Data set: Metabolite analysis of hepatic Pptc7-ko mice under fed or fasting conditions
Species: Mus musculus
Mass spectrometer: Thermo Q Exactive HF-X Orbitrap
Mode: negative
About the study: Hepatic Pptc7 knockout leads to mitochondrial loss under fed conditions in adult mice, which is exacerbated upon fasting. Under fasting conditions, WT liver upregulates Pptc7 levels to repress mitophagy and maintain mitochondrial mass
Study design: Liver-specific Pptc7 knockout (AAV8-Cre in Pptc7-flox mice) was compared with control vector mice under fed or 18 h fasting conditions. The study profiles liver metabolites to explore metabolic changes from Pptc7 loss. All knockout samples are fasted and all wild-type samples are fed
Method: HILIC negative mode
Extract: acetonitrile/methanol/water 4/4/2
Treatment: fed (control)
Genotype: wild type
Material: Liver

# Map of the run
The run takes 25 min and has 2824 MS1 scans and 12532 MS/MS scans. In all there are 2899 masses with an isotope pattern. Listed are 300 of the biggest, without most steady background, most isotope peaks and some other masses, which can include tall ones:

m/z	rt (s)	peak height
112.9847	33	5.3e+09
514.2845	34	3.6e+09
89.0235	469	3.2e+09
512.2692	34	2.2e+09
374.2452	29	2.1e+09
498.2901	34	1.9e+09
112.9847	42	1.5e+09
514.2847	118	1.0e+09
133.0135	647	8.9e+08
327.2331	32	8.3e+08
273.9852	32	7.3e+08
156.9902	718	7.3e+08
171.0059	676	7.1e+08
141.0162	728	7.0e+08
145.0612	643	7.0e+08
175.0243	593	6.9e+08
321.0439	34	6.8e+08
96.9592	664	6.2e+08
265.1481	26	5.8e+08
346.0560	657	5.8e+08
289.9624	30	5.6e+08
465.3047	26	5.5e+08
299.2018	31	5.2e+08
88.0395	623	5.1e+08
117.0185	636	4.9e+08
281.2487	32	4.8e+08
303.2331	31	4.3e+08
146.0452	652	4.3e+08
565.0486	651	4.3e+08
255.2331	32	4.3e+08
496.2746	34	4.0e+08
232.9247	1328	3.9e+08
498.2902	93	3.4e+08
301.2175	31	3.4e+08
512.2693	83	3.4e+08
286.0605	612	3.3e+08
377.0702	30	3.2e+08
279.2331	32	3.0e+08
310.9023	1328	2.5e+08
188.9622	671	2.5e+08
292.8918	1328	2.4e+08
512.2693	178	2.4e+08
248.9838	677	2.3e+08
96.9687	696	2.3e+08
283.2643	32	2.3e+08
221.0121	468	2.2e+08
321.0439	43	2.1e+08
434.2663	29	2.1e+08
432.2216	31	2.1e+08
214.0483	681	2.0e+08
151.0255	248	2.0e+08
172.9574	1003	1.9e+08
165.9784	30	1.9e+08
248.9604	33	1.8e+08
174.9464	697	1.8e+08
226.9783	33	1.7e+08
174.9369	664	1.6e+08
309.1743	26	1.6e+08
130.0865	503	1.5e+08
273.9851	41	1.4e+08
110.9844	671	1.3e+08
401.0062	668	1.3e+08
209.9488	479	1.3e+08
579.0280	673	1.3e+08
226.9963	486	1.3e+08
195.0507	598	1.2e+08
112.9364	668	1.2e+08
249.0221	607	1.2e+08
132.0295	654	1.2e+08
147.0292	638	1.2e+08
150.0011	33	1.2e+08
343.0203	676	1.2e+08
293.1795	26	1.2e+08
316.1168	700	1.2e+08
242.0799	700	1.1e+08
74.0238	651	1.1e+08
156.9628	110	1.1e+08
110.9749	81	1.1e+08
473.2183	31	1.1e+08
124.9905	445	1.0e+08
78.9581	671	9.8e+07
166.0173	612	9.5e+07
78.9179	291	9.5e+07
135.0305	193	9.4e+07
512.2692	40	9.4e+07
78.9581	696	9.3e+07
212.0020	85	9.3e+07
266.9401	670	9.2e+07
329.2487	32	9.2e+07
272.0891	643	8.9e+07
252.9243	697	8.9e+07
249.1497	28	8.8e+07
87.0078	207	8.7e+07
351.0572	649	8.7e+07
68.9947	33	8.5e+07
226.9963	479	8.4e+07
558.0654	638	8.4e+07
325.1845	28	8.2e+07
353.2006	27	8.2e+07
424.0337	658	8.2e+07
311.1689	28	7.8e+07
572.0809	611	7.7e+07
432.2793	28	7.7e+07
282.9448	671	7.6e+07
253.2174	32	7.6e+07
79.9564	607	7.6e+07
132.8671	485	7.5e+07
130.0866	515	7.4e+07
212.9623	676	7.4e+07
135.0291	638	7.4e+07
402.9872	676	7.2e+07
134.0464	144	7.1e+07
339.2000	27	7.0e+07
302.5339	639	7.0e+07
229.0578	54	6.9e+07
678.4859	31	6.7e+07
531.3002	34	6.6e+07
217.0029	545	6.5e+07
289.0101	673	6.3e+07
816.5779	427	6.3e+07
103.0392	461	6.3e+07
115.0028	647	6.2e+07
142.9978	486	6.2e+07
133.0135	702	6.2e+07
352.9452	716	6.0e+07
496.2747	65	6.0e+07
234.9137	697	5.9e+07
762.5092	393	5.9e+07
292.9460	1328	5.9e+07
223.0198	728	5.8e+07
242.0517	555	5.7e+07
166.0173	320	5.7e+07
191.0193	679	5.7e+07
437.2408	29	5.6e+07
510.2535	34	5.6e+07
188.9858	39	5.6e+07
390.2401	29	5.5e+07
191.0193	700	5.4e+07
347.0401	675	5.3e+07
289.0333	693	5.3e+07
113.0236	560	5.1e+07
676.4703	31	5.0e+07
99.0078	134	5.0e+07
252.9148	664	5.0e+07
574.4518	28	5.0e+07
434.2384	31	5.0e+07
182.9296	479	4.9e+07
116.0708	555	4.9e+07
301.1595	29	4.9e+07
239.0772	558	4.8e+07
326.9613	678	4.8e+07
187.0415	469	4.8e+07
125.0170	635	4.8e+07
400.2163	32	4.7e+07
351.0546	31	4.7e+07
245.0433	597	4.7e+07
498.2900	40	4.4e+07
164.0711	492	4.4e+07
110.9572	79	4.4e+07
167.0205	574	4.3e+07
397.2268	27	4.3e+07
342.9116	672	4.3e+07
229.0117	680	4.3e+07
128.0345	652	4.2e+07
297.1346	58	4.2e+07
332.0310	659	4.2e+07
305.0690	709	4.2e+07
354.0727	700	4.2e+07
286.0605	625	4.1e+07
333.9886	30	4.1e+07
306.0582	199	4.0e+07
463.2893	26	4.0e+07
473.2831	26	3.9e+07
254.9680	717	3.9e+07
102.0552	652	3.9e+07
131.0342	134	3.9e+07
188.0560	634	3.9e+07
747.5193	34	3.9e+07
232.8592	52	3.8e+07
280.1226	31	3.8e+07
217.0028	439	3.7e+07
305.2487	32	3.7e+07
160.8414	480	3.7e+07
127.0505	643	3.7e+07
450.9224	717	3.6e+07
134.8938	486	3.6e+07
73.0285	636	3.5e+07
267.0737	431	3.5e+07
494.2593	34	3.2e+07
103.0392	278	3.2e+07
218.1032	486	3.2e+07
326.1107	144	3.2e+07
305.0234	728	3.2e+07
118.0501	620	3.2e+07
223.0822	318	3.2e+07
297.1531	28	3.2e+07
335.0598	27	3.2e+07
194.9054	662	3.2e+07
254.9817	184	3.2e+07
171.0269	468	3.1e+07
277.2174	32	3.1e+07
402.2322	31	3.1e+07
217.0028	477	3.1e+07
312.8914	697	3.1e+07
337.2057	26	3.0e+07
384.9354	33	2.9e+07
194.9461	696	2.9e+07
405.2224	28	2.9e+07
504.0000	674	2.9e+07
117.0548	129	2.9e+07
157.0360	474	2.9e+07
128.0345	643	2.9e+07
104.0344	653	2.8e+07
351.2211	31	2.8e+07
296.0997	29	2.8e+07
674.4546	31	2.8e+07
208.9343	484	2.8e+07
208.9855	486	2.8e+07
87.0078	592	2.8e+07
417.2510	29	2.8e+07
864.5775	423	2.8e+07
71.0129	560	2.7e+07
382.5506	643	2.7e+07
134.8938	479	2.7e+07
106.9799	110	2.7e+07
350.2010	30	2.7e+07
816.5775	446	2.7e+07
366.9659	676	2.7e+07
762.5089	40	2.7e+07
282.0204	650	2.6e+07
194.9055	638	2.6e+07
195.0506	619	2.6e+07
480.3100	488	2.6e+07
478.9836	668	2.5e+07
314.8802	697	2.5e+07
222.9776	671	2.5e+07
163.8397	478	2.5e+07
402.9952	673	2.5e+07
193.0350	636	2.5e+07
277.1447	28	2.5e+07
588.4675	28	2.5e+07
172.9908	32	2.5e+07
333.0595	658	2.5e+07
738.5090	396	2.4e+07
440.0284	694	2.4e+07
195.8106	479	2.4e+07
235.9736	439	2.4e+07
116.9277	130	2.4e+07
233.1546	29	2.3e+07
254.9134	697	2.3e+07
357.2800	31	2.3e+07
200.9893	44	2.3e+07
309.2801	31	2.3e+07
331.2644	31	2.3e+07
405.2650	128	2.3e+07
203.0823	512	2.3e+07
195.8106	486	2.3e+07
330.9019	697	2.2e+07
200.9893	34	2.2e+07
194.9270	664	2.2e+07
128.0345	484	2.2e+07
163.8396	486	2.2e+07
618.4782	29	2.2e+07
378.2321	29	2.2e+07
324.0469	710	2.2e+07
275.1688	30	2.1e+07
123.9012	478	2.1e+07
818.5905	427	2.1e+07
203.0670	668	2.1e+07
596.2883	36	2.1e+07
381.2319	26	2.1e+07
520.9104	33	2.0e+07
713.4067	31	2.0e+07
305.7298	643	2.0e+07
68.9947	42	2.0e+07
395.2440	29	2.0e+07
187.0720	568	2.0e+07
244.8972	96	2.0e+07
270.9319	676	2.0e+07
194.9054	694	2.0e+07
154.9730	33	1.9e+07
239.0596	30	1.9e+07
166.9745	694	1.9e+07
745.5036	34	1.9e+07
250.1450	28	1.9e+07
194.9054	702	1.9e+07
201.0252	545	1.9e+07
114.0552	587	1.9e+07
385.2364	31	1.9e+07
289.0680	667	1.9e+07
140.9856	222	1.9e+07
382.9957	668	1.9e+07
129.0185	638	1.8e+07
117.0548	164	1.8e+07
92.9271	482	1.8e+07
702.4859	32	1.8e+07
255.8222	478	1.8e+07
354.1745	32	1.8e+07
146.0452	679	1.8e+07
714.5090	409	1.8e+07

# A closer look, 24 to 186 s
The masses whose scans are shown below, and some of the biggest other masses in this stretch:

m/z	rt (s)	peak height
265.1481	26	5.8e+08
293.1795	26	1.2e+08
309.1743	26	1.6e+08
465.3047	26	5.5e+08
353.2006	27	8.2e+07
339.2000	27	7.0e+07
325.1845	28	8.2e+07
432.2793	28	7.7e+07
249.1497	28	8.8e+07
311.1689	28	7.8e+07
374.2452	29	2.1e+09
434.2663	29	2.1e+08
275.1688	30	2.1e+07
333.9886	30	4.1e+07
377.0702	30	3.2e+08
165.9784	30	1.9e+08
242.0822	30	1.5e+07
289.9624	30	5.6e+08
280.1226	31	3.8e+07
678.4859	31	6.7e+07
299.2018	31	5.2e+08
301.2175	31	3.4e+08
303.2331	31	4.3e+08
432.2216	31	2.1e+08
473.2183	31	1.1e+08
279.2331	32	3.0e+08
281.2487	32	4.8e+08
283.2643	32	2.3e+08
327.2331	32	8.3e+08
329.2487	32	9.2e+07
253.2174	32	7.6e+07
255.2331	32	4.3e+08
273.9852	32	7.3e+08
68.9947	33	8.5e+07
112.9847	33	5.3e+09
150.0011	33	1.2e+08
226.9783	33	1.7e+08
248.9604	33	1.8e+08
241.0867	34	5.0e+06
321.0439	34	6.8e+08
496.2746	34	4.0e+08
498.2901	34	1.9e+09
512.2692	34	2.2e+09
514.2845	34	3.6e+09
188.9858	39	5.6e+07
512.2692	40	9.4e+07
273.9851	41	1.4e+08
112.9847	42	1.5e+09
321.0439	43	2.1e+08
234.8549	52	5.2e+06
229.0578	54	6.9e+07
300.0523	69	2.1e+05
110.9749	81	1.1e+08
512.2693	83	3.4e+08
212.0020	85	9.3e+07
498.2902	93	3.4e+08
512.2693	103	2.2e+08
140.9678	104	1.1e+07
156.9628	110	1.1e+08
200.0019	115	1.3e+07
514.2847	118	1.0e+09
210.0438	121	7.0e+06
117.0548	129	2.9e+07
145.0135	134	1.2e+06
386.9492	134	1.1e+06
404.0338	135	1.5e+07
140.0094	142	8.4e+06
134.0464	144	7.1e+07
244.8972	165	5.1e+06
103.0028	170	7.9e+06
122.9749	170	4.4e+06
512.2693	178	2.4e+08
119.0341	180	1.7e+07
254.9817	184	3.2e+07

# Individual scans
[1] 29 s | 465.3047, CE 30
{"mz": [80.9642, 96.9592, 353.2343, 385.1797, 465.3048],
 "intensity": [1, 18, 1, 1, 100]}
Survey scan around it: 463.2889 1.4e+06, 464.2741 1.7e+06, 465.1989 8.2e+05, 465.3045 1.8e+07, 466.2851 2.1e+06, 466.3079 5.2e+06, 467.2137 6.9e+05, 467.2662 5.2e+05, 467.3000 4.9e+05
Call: Likely formula C27H46O4S ([M-H]-, ion C27H45O4S-). Confidence 0.93. Class: Steroids and steroid derivatives.
Annotated peaks: 465.3048 = precursor | 96.9592 = HO4S- | 80.9642 = HO3S-
Structure candidates for C27H46O4S [M-H]-, most likely first: cholesterol sulfate, CC(C)CCCC(C)C1CCC2C3CC=C4CC(OS(=O)(=O)O)CCC4(C)C3CCC12C, p=0.38 | CC(CCC(C)(C)C)C1CCC2C3CC=C4CC(OS(=O)(=O)O)CCC4(C)C3CCC12C, p=0.07 | CC(C)CCCC(C)C1CCC2C3CC=C4CCCC(OS(=O)(=O)O)C4(C)C3CCC12C, p=0.06 | CC(C)CCCC(C)C1CCC2C3CC=C4CC(O)(S(=O)(=O)O)CCC4(C)C3CCC12C, p=0.06 | CC(C)CCCC(C)C1CC2C3CC=C4CC(OS(=O)(=O)O)CCC4(C)C3CCC2(C)C1, p=0.05 | other, p=0.38

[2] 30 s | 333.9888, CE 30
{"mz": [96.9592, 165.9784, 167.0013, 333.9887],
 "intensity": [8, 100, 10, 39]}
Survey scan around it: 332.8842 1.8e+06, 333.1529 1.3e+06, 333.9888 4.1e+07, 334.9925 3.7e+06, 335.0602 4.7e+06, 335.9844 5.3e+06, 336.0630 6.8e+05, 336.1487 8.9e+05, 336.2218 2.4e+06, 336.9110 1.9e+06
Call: Likely formula C11H13NO5S3 ([M-H]-, ion C11H12NO5S3-). Confidence 0.97. Class: Benzothiazoles.
Annotated peaks: 333.9887 = precursor | 167.0013 = C4H7O5S- (C7H5NS2 lost) | 165.9784 = C7H4NS2- (C4H8O5S lost) | 96.9592 = HO4S-
Structure candidates for C11H13NO5S3 [M-H]-, most likely first: O=S(=O)(O)OCCOCCSc1nc2ccccc2s1 (in silico), p=0.11 | other, p=0.89

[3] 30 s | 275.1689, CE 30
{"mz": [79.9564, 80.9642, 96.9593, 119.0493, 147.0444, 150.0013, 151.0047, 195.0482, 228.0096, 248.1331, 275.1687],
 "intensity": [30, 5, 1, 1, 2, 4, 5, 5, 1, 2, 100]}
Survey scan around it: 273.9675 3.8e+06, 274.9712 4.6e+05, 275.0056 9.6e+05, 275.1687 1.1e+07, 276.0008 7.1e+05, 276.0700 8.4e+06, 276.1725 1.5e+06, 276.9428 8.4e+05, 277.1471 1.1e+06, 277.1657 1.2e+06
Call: Composition C14H27O3S-; not identified further. This ion alone may not settle the call. Confidence 0.96.
Annotated peaks: 275.1687 = precursor | 119.0493 = C8H7O- | 80.9642 = HO3S- (C14H26 lost)

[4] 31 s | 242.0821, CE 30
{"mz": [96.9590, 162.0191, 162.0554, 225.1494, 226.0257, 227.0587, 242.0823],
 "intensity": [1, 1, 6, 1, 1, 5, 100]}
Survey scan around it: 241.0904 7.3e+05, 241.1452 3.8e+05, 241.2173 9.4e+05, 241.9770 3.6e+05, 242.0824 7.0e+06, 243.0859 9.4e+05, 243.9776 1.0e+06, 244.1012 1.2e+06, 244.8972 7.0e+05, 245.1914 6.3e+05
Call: Best ion formula, uncertain: C14H12NO3-. Confidence 0.63.
Annotated peaks: 242.0823 = precursor | 227.0587 = C13H9NO3-• | 162.0554 = C9H8NO2- (C5H4O lost)

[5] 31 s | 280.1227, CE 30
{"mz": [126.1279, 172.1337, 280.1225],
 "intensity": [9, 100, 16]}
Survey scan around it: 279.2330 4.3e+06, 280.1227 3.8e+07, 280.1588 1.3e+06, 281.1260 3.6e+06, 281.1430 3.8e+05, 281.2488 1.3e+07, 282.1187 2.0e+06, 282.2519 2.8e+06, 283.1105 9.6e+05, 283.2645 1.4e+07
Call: Composition C11H22NO5S-; not identified further. Confidence 0.93. Class: Fatty Acyls.
Annotated peaks: 280.1225 = precursor | 172.1337 = C9H18NO2- (C2H4O3S lost) | 126.1279 = C8H16N- (C3H6O5S lost)

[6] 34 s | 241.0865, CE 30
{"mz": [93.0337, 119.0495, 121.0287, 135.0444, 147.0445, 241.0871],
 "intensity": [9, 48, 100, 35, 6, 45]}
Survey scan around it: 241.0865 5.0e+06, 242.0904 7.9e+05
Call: Composition C15H13O3-; not identified further. Confidence 0.98.
Annotated peaks: 241.0871 = precursor | 147.0445 = C9H7O2- (C6H6O lost) | 135.0444 = C8H7O2- (C7H6O lost) | 121.0287 = C7H5O2- (C8H8O lost) | 119.0495 = C8H7O- (C7H6O2 lost) | 93.0337 = C6H5O- (C9H8O2 lost)

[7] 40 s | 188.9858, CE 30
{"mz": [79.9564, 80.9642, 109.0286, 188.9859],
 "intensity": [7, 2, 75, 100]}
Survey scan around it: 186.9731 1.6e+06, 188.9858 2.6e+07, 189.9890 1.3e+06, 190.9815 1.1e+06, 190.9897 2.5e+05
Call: Likely formula C6H6O5S ([M-H]-, ion C6H5O5S-). Confidence 1.00.
Annotated peaks: 188.9859 = precursor | 109.0286 = C6H5O2- (SO3 lost)
Structure candidates for C6H6O5S [M-H]-, most likely first: Pyrocatechol sulfate, O=S(=O)(O)Oc1ccccc1O, p=0.33 | Quinol sulfate, O=S(=O)(O)Oc1ccc(O)cc1, p=0.05 | other, p=0.62

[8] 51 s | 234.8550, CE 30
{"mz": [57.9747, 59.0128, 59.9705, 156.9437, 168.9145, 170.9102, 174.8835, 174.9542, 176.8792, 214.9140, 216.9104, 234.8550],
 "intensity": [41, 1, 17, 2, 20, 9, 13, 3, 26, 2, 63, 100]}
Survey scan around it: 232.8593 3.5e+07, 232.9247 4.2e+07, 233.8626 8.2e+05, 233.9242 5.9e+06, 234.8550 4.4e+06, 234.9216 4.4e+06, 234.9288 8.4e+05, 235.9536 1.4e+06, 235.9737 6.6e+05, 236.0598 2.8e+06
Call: Likely inorganic or metal-containing ion. Confidence 0.65. The spectrum may be mixed.

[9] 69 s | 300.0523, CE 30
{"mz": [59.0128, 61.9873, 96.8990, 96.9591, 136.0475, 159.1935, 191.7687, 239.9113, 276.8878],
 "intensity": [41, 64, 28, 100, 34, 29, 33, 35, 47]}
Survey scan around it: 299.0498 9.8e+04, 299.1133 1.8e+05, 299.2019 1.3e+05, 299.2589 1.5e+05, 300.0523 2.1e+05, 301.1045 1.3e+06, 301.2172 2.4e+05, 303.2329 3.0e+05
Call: Likely inorganic or metal-containing ion. Confidence 0.65.

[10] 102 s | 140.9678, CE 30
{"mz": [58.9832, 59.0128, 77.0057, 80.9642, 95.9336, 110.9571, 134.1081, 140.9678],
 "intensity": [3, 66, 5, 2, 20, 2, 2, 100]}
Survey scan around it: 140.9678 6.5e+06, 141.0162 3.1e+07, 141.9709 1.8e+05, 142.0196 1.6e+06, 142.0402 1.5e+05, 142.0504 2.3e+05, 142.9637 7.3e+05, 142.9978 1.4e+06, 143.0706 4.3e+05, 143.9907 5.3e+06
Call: Composition C2H5O3S2-; not identified further. Confidence 0.91.
Annotated peaks: 140.9678 = precursor | 77.0057 = C2H5OS- (O2S lost) | 59.0128 = C2H3O2- (H2OS2 lost)

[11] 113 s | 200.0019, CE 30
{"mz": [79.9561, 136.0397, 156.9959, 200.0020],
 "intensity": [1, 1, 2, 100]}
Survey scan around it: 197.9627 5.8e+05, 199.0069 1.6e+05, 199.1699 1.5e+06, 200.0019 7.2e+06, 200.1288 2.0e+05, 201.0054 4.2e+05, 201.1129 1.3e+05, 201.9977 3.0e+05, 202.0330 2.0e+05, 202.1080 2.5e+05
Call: Likely formula C7H7NO4S ([M-H]-, ion C7H6NO4S-). Confidence 1.00. Class: Benzene and substituted derivatives.
Annotated peaks: 200.0020 = precursor | 156.9959 = C6H5O3S- (HNCO lost) | 136.0397 = C7H6NO2- (O2S lost)
Structure candidates for C7H7NO4S [M-H]-, most likely first: 2-carbamoylbenzenesulfonic acid, NC(=O)c1ccccc1S(=O)(=O)O, p=0.12 | 3-carbamoylbenzene-1-sulfonic acid, NC(=O)c1cccc(S(=O)(=O)O)c1, p=0.11 | 4-carbamoylbenzenesulfonic acid, NC(=O)c1ccc(S(=O)(=O)O)cc1, p=0.04 | other, p=0.73

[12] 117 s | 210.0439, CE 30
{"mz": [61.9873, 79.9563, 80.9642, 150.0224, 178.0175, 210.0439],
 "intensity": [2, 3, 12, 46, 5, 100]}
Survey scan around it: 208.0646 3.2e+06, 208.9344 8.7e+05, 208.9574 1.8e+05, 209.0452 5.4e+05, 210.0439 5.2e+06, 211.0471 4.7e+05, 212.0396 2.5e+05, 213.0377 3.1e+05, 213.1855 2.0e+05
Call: Composition C6H12NO5S-; not identified further. Confidence 1.00. Class: Carboxylic acids and derivatives.
Annotated peaks: 210.0439 = precursor | 178.0175 = C5H8NO4S- (CH4O lost) | 150.0224 = C4H8NO3S- (C2H4O2 lost) | 80.9642 = HO3S- (C6H11NO2 lost)

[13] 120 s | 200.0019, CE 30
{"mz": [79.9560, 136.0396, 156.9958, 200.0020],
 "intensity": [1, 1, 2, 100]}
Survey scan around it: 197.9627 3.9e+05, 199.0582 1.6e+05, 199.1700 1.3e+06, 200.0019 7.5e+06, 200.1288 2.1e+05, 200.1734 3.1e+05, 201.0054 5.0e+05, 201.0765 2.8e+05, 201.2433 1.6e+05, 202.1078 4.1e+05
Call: Likely formula C7H7NO4S ([M-H]-, ion C7H6NO4S-). Confidence 1.00. Class: Benzene and substituted derivatives.
Annotated peaks: 200.0020 = precursor | 156.9958 = C6H5O3S- (HNCO lost) | 136.0396 = C7H6NO2- (O2S lost)
Structure candidates for C7H7NO4S [M-H]-, most likely first: 2-carbamoylbenzenesulfonic acid, NC(=O)c1ccccc1S(=O)(=O)O, p=0.12 | 3-carbamoylbenzene-1-sulfonic acid, NC(=O)c1cccc(S(=O)(=O)O)c1, p=0.11 | 4-carbamoylbenzenesulfonic acid, NC(=O)c1ccc(S(=O)(=O)O)cc1, p=0.04 | other, p=0.73

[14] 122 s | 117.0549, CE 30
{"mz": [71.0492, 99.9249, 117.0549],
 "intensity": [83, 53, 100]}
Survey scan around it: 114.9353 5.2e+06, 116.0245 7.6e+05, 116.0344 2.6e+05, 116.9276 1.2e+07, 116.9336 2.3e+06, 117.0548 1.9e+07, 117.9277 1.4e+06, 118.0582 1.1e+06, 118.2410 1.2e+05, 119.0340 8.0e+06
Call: Composition C5H9O3-; not identified further. Confidence 0.92.
Annotated peaks: 117.0549 = precursor | 71.0492 = C4H7O- (CH2O2 lost)

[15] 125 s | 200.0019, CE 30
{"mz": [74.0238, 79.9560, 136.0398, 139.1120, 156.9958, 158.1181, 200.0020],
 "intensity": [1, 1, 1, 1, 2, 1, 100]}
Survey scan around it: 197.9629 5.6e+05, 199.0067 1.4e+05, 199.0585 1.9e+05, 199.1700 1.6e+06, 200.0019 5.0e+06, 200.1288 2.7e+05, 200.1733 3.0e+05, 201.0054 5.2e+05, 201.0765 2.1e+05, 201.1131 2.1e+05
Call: Likely formula C7H7NO4S ([M-H]-, ion C7H6NO4S-). Confidence 0.92. Class: Benzene and substituted derivatives.
Annotated peaks: 200.0020 = precursor | 156.9958 = C6H5O3S- (HNCO lost) | 136.0398 = C7H6NO2- (O2S lost)
Structure candidates for C7H7NO4S [M-H]-, most likely first: 3-carbamoylbenzene-1-sulfonic acid, NC(=O)c1cccc(S(=O)(=O)O)c1, p=0.11 | 2-carbamoylbenzenesulfonic acid, NC(=O)c1ccccc1S(=O)(=O)O, p=0.06 | other, p=0.83

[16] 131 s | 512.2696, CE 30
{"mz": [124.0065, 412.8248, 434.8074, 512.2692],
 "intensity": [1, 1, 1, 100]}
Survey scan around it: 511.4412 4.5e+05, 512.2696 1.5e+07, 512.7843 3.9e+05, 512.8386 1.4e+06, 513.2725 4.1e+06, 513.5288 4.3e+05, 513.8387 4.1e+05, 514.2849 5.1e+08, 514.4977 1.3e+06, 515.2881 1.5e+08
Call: Best ion formula, uncertain: C26H42NO7S-.

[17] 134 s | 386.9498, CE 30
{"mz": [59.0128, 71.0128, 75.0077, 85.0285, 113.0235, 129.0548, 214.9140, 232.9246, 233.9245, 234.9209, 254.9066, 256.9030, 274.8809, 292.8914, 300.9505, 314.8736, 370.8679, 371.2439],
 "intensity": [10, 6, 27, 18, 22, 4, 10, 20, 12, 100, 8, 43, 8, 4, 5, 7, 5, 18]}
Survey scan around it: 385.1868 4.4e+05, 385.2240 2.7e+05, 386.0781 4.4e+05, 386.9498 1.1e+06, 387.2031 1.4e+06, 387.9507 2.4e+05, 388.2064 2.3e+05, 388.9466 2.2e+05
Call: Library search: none. No confident formula. The spectrum may be mixed.

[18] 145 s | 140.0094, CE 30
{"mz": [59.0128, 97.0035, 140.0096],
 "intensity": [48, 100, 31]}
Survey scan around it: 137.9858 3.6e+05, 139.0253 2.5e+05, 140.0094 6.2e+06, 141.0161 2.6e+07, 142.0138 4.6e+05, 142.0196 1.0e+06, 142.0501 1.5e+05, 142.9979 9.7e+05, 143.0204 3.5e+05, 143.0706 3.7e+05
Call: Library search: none. No confident formula. Losses from the precursor: HNCO to 97.0035.

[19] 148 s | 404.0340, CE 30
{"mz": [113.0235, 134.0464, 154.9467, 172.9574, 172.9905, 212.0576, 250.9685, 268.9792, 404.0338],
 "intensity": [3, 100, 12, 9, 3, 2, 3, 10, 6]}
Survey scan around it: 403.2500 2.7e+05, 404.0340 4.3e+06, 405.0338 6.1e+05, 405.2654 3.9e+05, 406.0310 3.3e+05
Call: Level 4: C12H15N5O7S2 | [M-H]-.
Annotated peaks: 404.0338 = precursor | 172.9574 = C2H5O5S2- | 154.9467 = C2H3O4S2- | 134.0464 = C5H4N5-

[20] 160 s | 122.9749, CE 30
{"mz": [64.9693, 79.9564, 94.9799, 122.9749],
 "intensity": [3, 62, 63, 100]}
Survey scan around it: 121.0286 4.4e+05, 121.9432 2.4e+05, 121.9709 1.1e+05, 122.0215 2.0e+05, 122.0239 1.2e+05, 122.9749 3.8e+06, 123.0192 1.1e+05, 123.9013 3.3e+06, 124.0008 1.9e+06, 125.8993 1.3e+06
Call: Composition C2H3O4S-; not identified further. Confidence 1.00. Class: Organic sulfonic acids and derivatives.
Annotated peaks: 122.9749 = precursor | 94.9799 = CH3O3S- (CO lost) | 64.9693 = HO2S- (C2H2O2 lost)

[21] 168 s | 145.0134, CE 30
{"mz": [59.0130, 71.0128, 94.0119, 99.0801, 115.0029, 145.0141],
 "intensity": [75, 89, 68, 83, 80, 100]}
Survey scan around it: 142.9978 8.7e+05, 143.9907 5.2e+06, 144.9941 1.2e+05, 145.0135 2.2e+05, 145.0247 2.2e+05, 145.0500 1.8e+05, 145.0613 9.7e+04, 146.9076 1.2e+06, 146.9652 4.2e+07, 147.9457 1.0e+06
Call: Composition C5H5O5-; not identified further. Confidence 0.91.
Annotated peaks: 145.0141 = precursor | 115.0029 = C4H3O4- (CH2O lost) | 71.0128 = C3H3O2- (C2H2O3 lost) | 59.0130 = C2H3O2- (C3H2O3 lost)

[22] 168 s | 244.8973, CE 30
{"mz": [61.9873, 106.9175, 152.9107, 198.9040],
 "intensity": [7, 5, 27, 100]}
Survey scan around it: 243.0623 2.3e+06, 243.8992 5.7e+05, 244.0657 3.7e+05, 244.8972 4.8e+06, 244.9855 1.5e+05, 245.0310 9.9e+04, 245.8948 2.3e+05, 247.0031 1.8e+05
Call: Likely inorganic or metal-containing ion. Confidence 0.80.

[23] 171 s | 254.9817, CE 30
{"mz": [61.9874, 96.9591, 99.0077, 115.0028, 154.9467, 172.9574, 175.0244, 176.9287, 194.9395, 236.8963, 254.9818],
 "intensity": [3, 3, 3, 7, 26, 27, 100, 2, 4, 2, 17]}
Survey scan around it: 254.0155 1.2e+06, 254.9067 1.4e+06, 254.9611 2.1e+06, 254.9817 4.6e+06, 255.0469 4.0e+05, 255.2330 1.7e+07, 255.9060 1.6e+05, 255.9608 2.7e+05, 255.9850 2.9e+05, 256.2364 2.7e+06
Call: Likely formula C6H8O9S ([M-H]-, ion C6H7O9S-). Confidence 0.94.
Annotated peaks: 254.9818 = precursor | 175.0244 = C6H7O6- (SO3 lost) | 115.0028 = C4H3O4- (C2H4O5S lost)
Structure candidates for C6H8O9S [M-H]-, most likely first: ascorbic acid 2-sulfate, O=C1OC(C(O)CO)C(O)=C1OS(=O)(=O)O, p=0.26 | Ascorbic acid 3-sulfate, O=C1OC(C(O)CO)C(OS(=O)(=O)O)=C1O, p=0.08 | other, p=0.66

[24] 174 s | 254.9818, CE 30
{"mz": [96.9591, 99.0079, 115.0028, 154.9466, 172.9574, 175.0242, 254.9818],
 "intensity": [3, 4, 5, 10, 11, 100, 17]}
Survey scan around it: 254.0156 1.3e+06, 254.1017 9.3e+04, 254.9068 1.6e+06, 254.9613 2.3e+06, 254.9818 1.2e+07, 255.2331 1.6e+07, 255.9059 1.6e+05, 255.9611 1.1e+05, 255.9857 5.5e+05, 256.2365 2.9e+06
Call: Likely formula C6H8O9S ([M-H]-, ion C6H7O9S-). Confidence 0.96.
Annotated peaks: 254.9818 = precursor | 175.0242 = C6H7O6- (SO3 lost) | 115.0028 = C4H3O4- (C2H4O5S lost)
Structure candidates for C6H8O9S [M-H]-, most likely first: ascorbic acid 2-sulfate, O=C1OC(C(O)CO)C(O)=C1OS(=O)(=O)O, p=0.26 | Ascorbic acid 3-sulfate, O=C1OC(C(O)CO)C(OS(=O)(=O)O)=C1O, p=0.08 | other, p=0.66

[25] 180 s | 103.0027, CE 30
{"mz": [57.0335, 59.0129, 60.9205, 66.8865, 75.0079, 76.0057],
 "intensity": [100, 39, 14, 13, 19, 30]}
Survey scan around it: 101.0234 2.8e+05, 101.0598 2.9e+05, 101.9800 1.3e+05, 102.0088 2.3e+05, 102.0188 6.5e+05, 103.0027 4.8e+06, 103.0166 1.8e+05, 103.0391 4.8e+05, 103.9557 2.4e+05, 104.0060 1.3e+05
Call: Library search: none. No confident formula. Losses from the precursor: CO to 75.0079, CO2 to 59.0129.

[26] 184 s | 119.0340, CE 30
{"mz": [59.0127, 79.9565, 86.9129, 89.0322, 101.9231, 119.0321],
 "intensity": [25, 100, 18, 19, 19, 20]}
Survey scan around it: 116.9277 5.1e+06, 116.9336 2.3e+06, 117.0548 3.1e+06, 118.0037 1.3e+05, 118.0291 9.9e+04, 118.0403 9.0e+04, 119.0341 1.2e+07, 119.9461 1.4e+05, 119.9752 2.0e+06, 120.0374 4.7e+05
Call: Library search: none. No confident formula. Losses from the precursor: C2H4O2 to 59.0127.

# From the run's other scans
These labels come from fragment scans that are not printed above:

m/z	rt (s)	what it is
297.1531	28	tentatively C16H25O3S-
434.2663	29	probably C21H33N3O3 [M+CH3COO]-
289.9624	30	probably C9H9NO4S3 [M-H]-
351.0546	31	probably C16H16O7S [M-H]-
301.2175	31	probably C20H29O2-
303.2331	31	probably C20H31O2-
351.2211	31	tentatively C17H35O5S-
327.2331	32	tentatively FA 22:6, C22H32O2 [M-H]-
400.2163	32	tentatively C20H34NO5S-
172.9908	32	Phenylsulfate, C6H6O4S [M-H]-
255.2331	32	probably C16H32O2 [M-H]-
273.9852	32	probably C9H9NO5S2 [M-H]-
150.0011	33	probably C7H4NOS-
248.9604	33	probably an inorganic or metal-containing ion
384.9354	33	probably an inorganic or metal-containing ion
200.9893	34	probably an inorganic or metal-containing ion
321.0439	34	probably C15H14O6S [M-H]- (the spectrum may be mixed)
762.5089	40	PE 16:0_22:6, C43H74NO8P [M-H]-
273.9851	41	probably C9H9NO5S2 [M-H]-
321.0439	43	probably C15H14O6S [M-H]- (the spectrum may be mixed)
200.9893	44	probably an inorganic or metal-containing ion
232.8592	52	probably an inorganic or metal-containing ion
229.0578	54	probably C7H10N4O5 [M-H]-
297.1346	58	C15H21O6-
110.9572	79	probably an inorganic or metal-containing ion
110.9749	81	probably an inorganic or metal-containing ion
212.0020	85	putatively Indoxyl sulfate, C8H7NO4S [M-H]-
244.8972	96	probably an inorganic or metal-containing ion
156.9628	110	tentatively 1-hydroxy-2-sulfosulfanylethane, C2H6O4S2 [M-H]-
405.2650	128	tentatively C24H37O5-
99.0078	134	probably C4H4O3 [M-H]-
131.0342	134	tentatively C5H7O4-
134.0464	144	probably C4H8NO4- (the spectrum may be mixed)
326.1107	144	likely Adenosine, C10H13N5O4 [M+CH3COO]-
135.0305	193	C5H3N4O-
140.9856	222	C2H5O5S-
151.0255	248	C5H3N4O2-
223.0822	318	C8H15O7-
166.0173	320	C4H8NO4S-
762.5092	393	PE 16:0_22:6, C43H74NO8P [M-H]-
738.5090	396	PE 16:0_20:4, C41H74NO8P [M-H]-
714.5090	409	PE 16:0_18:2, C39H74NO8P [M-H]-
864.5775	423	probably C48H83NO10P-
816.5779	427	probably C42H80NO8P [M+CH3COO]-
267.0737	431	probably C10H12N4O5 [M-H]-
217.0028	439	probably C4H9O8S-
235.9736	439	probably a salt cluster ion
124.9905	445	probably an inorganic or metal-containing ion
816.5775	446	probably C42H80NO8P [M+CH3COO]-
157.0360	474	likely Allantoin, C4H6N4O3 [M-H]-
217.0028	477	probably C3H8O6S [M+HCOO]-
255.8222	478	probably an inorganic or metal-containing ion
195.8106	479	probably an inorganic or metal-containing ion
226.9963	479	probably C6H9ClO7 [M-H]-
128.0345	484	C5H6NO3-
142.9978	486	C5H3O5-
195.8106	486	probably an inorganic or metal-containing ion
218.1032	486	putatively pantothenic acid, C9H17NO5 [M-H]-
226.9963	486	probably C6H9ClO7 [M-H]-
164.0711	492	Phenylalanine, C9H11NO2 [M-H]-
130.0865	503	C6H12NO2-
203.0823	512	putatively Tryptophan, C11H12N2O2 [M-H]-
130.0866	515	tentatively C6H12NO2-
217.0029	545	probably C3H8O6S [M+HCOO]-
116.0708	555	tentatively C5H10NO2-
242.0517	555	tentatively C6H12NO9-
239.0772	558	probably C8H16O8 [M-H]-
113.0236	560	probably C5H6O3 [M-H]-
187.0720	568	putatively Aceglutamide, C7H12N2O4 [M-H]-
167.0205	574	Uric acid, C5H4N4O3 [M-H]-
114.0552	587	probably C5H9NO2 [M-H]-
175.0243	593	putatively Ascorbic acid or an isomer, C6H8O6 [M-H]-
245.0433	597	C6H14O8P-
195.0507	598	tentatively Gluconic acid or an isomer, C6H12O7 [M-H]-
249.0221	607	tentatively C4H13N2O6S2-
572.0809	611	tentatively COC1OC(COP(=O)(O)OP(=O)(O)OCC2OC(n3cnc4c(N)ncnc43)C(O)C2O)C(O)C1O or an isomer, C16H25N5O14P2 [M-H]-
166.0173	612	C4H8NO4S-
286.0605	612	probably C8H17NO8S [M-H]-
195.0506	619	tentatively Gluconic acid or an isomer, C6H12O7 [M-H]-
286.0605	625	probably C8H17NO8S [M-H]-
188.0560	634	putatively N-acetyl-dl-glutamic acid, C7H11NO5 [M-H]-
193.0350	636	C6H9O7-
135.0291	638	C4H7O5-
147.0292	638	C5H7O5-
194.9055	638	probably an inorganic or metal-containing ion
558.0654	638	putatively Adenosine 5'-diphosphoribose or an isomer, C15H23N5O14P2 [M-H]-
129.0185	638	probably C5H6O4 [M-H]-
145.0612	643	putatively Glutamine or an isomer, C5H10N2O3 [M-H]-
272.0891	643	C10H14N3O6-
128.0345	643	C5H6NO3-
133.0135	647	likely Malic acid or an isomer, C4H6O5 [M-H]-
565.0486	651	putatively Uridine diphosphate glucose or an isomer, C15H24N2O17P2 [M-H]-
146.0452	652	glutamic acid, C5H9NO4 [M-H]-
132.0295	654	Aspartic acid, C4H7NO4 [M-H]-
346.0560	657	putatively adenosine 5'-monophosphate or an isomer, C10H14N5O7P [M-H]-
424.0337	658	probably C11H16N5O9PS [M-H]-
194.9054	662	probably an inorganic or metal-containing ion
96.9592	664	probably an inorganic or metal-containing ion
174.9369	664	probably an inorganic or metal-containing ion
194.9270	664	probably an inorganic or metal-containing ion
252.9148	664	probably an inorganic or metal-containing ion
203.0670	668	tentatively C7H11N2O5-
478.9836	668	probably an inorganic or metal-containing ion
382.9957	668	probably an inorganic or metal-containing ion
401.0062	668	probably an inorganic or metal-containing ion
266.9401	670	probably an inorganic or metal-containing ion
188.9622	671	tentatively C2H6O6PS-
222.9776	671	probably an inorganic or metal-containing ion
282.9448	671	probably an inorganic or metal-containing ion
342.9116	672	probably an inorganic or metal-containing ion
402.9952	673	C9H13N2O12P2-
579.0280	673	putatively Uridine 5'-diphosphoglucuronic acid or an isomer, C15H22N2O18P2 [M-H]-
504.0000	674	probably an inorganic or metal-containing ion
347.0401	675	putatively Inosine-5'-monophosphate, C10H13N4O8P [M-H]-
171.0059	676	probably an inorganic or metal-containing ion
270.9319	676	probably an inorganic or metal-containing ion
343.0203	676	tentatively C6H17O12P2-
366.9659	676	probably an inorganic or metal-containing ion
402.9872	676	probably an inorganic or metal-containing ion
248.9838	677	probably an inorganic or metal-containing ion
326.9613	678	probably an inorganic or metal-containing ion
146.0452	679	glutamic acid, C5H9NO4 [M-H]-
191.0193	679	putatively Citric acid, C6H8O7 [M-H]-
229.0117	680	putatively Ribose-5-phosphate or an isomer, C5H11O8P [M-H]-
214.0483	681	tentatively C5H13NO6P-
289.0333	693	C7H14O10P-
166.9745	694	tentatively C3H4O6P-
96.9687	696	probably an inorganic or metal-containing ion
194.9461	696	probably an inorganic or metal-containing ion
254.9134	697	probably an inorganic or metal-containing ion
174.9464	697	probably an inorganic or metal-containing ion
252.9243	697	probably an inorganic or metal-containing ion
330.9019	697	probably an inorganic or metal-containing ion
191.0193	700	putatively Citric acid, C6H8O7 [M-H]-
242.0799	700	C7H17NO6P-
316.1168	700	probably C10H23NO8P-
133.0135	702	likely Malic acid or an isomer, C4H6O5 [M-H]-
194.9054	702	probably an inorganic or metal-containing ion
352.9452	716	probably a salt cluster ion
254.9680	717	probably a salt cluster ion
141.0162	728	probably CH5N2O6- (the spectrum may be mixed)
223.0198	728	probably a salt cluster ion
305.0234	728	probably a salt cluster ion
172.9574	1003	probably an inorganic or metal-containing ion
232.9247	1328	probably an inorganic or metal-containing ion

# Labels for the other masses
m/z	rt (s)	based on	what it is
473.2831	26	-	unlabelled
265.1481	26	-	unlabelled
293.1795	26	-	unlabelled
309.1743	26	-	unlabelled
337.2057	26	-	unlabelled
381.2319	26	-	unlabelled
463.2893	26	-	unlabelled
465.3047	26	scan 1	probably C27H46O4S [M-H]-
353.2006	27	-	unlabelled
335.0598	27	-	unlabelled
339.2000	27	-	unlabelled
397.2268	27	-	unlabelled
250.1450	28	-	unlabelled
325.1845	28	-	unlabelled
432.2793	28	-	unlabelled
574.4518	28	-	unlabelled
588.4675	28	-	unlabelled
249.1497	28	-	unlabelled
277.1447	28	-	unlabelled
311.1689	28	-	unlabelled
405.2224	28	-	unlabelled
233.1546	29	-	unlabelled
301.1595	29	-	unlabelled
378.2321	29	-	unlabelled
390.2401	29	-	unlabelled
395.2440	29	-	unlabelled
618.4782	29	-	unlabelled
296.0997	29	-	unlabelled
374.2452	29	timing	probably [M-H]- of the molecule that gives 434.2663 (C21H33N3O3)
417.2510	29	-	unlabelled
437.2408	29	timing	probably [M+NO3]- of the molecule that gives 434.2663 (C21H33N3O3)
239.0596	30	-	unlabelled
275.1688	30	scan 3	probably C14H27O3S-
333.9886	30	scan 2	probably C11H13NO5S3 [M-H]-
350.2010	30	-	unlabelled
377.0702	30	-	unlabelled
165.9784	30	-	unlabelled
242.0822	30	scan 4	tentatively C14H12NO3-
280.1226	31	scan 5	C11H22NO5S-
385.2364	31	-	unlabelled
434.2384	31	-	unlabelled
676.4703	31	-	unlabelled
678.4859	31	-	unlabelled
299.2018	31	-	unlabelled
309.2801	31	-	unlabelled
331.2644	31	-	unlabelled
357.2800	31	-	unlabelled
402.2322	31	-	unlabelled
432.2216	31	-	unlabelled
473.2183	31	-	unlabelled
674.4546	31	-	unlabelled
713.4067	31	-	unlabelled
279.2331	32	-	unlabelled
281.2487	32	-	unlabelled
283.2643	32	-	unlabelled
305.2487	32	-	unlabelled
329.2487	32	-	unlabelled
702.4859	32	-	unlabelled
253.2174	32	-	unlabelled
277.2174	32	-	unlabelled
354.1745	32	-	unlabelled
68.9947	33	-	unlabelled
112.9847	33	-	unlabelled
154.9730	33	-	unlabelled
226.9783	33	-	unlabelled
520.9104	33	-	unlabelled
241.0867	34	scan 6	C15H13O3-
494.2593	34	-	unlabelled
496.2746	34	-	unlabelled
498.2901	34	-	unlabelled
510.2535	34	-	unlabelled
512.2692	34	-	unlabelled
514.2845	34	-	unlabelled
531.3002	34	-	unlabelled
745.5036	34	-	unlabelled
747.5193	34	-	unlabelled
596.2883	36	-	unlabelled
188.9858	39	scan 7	probably C6H6O5S [M-H]-
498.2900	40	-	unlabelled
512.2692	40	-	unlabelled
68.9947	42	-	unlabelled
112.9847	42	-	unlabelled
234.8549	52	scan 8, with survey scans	probably an isotope peak of 232.8592
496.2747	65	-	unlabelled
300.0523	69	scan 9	probably an inorganic or metal-containing ion
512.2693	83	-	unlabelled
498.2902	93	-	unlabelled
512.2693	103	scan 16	tentatively C26H42NO7S-
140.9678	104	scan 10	C2H5O3S2-
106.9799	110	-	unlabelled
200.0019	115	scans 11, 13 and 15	probably C7H7NO4S [M-H]-
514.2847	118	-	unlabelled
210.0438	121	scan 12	C6H12NO5S-
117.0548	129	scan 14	C5H9O3-
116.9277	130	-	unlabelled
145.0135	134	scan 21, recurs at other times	C5H5O5- (perhaps background, or a peak's tail)
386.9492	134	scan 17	unlabelled
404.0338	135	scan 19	probably C12H15N5O7S2 [M-H]-
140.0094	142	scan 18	unlabelled
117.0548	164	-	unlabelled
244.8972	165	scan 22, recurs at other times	probably an inorganic or metal-containing ion (perhaps background, or a peak's tail)
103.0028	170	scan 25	unlabelled
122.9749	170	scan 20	C2H3O4S-
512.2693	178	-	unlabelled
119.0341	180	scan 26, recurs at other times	unlabelled (perhaps background, or a peak's tail)
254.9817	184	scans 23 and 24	probably C6H8O9S [M-H]-
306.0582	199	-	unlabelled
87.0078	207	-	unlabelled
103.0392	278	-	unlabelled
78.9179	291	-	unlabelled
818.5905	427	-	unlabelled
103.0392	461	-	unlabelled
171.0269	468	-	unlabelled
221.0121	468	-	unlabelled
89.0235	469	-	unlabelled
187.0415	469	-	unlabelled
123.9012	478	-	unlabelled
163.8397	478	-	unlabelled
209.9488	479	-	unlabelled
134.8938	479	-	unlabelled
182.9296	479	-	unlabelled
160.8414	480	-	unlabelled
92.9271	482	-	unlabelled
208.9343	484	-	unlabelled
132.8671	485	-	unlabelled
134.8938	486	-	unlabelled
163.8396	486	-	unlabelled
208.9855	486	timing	probably [M-H-H2O]- of the molecule that gives 226.9963 (C6H9ClO7)
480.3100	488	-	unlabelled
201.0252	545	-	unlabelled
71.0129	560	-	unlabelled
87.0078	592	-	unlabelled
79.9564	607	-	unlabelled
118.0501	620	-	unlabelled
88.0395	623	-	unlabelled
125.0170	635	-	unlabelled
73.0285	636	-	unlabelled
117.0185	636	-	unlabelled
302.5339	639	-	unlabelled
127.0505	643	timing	probably [M-H-H2O]- of the molecule that gives 145.0612 (putatively Glutamine or an isomer)
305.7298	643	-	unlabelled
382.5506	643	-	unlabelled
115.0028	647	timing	probably [M-H-H2O]- of the molecule that gives 133.0135 (likely Malic acid or an isomer)
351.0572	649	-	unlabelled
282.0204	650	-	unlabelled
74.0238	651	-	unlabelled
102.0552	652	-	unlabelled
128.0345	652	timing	probably [M-H-H2O]- of the molecule that gives 146.0452 (glutamic acid)
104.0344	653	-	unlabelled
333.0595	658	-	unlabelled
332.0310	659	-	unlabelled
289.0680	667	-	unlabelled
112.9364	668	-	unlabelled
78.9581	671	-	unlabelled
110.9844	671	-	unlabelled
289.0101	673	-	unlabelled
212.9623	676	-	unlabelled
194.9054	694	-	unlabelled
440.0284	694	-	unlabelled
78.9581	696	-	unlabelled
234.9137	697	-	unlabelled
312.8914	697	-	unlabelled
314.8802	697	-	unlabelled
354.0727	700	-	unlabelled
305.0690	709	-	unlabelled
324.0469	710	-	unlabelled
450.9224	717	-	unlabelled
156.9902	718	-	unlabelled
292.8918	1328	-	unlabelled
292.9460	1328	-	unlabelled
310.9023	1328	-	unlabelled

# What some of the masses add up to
- At 29 s, 3 masses probably come from one molecule, C21H33N3O3: 434.2663 [M+CH3COO]-, 374.2452 [M-H]- and 437.2408 [M+NO3]-.
- At 486 s, 2 masses probably come from one molecule, C6H9ClO7: 226.9963 [M-H]- and 208.9855 [M-H-H2O]-.
- At 643 s, 2 masses probably come from one molecule, putatively Glutamine or an isomer (C5H10N2O3): 145.0612 [M-H]- and 127.0505 [M-H-H2O]-.
- At 647 s, 2 masses probably come from one molecule, likely Malic acid or an isomer (C4H6O5): 133.0135 [M-H]- and 115.0028 [M-H-H2O]-.
- At 652 s, 2 masses probably come from one molecule, glutamic acid (C5H9NO4): 146.0452 [M-H]- and 128.0345 [M-H-H2O]-.